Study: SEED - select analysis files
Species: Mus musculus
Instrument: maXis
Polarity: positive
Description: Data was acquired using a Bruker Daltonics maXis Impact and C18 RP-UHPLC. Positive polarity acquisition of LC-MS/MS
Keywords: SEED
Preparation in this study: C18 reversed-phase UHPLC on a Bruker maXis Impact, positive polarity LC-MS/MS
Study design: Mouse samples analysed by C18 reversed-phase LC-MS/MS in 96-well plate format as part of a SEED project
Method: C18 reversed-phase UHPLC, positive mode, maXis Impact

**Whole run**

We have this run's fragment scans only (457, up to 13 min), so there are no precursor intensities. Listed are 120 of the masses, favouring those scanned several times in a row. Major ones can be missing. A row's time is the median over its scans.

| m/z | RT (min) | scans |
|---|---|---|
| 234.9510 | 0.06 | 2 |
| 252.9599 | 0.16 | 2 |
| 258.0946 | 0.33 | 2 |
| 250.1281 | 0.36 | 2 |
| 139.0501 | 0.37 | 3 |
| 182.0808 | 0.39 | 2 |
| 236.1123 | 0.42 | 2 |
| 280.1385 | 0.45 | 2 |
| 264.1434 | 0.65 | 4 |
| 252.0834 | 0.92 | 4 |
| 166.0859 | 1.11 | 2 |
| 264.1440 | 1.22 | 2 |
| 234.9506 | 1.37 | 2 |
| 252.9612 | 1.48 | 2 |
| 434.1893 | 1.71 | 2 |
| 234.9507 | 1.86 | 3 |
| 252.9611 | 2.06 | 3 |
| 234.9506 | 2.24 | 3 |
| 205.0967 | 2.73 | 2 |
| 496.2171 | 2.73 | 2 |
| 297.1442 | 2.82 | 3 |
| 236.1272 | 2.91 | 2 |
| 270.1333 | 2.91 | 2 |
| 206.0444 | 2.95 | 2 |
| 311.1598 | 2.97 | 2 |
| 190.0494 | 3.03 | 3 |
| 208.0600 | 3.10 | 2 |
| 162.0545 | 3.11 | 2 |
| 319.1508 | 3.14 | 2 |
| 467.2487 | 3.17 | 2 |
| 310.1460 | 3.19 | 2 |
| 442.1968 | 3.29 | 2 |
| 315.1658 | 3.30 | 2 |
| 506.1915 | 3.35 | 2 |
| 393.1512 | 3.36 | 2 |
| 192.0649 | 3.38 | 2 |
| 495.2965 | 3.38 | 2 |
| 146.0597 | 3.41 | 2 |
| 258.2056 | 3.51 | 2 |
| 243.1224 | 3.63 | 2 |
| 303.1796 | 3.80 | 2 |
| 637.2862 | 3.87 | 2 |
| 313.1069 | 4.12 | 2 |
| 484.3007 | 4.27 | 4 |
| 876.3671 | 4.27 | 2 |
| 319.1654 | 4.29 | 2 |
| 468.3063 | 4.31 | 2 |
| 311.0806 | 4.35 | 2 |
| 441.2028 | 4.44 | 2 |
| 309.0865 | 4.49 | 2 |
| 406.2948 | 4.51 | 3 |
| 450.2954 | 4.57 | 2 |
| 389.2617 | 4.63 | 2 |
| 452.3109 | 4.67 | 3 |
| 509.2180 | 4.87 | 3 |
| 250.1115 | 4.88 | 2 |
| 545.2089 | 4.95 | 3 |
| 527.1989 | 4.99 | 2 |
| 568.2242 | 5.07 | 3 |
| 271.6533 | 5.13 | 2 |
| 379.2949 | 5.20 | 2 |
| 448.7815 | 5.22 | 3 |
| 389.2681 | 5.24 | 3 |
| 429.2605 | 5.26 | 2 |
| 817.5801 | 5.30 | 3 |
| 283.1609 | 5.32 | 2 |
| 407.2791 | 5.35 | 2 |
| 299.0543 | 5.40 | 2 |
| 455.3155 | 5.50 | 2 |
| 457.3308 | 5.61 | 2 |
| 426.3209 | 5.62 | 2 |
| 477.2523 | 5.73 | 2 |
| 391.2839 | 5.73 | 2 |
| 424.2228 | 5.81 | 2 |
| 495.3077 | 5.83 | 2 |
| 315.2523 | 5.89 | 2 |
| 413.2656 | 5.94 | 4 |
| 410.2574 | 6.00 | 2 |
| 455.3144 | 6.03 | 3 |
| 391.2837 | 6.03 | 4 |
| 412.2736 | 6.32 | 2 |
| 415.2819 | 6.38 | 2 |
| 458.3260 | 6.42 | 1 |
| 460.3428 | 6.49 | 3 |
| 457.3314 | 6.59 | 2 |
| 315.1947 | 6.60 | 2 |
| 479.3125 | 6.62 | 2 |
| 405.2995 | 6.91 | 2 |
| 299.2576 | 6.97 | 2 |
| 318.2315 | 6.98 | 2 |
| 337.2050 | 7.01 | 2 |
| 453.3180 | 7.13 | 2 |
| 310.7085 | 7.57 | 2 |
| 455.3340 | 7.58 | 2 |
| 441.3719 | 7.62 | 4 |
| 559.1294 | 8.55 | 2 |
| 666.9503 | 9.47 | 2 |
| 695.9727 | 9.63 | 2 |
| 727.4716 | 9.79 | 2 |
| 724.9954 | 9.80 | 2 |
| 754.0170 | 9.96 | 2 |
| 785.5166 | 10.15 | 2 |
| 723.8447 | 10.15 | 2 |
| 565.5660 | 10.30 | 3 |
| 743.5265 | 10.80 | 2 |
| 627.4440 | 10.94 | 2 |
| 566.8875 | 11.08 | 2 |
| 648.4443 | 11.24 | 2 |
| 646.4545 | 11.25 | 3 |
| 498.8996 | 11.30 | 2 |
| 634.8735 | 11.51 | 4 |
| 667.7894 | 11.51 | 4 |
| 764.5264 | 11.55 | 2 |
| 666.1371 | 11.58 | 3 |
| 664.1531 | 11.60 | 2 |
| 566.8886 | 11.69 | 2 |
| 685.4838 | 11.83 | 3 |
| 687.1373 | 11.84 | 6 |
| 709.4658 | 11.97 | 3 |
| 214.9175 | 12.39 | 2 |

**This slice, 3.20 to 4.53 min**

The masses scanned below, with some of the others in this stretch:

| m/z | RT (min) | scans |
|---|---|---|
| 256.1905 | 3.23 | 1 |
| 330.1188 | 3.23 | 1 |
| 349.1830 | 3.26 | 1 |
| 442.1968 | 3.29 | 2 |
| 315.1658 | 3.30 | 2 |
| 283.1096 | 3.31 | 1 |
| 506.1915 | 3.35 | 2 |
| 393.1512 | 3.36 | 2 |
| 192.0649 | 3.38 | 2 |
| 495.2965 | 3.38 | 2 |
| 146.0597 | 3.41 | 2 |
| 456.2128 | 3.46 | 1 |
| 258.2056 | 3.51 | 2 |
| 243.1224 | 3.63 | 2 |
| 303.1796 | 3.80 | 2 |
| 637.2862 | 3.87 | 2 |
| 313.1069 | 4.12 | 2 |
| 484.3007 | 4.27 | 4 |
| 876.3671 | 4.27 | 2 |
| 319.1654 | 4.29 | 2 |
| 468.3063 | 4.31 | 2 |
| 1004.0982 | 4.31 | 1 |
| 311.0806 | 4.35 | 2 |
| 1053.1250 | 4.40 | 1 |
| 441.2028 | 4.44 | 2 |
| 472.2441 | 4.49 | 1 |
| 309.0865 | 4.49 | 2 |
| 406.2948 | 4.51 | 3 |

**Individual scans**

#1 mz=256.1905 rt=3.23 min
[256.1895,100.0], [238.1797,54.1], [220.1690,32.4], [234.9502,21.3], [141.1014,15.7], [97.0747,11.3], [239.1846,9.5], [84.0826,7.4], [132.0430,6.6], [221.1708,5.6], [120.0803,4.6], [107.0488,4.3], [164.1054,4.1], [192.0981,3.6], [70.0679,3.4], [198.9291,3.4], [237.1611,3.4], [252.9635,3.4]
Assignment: Best ion formula, uncertain: C14H26NO3+.
Peak assignments:
m/z 107.0488 C7H7O+
m/z 120.0803 C8H10N+
m/z 220.1690 C14H22NO+ (2 H2O lost)
m/z 238.1797 C14H24NO2+ (H2O lost)
m/z 256.1895 C14H26NO3+ (precursor)

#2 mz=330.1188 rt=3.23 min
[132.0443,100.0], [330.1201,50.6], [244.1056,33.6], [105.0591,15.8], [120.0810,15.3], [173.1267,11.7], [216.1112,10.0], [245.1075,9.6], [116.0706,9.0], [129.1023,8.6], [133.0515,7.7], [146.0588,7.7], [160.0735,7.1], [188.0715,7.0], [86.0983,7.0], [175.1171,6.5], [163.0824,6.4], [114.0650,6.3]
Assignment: By mass alone: 129.1023 C6H13N2O+, 120.0810 C8H10N+, 116.0706 C5H10NO2+.

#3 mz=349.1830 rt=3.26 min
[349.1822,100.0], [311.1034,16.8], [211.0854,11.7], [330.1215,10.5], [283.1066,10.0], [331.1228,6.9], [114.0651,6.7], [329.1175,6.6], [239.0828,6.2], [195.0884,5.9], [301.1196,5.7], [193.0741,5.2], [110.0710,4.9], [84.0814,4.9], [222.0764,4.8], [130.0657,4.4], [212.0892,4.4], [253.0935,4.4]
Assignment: By mass alone: 130.0657 C9H8N+, 110.0710 C5H8N3+, 84.0814 C5H10N+.

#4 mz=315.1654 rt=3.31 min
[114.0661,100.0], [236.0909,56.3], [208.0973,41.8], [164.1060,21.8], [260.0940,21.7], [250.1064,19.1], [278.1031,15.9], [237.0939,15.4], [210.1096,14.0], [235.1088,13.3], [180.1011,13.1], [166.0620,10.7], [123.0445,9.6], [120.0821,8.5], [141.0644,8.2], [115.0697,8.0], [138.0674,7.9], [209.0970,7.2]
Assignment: By mass alone: 114.0661 C4H8N3O+.

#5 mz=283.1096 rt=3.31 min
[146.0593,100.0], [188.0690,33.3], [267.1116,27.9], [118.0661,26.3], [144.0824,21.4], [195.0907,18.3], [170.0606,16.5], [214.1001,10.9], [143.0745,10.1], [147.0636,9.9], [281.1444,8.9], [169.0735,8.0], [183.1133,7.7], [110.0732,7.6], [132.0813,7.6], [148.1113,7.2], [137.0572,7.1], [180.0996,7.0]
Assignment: By mass alone: 148.1113 C10H14N+, 132.0813 C9H10N+.

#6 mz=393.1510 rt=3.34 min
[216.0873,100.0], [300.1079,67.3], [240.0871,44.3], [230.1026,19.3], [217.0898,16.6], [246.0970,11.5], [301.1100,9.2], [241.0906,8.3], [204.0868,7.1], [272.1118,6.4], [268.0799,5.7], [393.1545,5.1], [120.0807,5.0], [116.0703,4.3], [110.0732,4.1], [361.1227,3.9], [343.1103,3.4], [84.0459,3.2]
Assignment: [M+H]+ of C16H20N6O6; best candidate, uncertain: COC(=O)NC(C(=O)OC)C(O)Cc1c(C)nc2n(C)c3nc[nH]c3c(=O)n12. Class: Carboxylic acids and derivatives.
Peak assignments:
m/z 116.0703 C5H10NO2+
m/z 120.0807 C8H10N+
m/z 204.0868 C8H14NO5+
m/z 246.0970 C10H16NO6+
m/z 300.1079 C14H14N5O3+ (C2H7NO3 lost)
m/z 393.1545 C16H21N6O6+ (precursor)
Chance of each structure for C16H20N6O6 [M+H]+:
COC(=O)NC(C(=O)OC)C(O)Cc1c(C)nc2n(C)c3nc[nH]c3c(=O)n12, p=0.64
COC(=O)NC(CC(O)c1c(C)nc2n(C)c3nc[nH]c3c(=O)n12)C(=O)OC (in silico), p=0.03
not listed, p=0.33

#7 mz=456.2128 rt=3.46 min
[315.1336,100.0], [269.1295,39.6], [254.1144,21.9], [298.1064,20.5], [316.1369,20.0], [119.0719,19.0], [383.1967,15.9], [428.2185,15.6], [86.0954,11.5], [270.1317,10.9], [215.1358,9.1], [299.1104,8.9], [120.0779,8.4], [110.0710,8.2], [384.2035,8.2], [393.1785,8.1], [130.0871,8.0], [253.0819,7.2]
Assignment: [M+H]+ of C24H29N3O6; a weak lead is Renieramide, CC(C)CC1NC(=O)C(N)Cc2ccc(O)c(c2)Oc2ccc(cc2)CC(C(=O)O)NC1=O or something close to it. Class: Carboxylic acids and derivatives.
Peak assignments:
m/z 86.0954 C5H12N+
m/z 110.0710 C5H8N3+
m/z 130.0871 C6H12NO2+
m/z 253.0819 C11H13N2O5+
m/z 254.1144 C11H16N3O4+
m/z 269.1295 C16H17N2O2+
m/z 298.1064 C17H16NO4+
m/z 315.1336 C17H19N2O4+
m/z 383.1967 C22H27N2O4+ (C2H3NO2 lost)
m/z 428.2185 C23H30N3O5+ (CO lost)
Chance of each structure for C24H29N3O6 [M+H]+:
Renieramide, CC(C)CC1NC(=O)C(N)Cc2ccc(O)c(c2)Oc2ccc(cc2)CC(C(=O)O)NC1=O, p=0.35
CCC(C)C1NC(=O)C(N)Cc2ccc(O)c(c2)Oc2ccc(cc2)CC(C(=O)O)NC1=O (in silico), p=0.07
not listed, p=0.58

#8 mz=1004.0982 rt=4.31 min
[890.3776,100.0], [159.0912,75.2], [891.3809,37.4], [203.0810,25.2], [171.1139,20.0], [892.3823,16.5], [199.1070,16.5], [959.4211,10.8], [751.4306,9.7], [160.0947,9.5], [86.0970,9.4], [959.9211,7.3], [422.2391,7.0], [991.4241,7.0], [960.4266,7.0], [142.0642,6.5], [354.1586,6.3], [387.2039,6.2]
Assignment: By mass alone: 159.0912 C10H11N2+, 86.0970 C5H12N+.

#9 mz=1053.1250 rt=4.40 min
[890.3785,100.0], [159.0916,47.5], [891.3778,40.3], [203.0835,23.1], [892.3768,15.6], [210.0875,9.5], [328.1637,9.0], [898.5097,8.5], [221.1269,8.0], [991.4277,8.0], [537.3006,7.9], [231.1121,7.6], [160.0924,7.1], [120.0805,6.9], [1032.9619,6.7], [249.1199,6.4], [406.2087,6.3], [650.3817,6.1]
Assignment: By mass alone: 159.0916 C10H11N2+, 120.0805 C8H10N+.

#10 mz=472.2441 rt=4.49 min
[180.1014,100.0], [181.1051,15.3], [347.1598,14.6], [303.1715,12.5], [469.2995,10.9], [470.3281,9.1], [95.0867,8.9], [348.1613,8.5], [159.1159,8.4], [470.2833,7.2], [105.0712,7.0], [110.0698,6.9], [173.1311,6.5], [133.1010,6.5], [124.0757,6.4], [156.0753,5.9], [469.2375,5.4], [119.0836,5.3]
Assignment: By mass alone: 133.1010 C10H13+, 124.0757 C7H10NO+.

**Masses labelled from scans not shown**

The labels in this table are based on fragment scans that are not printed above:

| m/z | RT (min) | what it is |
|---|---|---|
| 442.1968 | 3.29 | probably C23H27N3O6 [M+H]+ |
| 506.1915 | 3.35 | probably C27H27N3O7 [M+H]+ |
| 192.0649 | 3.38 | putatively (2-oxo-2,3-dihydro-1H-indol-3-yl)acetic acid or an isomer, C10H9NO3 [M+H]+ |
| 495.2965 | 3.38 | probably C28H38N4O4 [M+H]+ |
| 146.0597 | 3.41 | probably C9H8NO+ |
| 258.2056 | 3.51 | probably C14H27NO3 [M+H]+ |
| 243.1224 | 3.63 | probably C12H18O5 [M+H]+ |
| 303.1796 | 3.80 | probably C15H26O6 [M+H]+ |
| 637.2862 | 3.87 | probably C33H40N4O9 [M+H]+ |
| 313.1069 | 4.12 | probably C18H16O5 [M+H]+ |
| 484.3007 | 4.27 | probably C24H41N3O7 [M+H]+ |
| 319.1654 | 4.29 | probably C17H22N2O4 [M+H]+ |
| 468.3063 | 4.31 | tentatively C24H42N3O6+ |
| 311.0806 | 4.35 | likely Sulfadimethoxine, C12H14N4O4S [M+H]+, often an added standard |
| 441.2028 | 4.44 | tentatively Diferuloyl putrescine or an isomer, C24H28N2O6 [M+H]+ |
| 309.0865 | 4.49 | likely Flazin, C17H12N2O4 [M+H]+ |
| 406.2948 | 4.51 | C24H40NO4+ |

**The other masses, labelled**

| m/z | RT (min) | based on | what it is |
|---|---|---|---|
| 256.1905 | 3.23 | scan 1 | tentatively C14H26NO3+ |
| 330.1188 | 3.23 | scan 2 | no label |
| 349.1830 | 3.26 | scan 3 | no label |
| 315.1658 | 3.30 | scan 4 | no label |
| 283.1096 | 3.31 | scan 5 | no label |
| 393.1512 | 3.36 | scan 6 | tentatively COC(=O)NC(C(=O)OC)C(O)Cc1c(C)nc2n(C)c3nc[nH]c3c(=O)n12, C16H20N6O6 [M+H]+ |
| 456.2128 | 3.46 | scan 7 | tentatively Renieramide or an isomer, C24H29N3O6 [M+H]+ |
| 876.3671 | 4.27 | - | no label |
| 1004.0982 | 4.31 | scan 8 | no label |
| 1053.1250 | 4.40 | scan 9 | no label |
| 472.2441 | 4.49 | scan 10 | no label |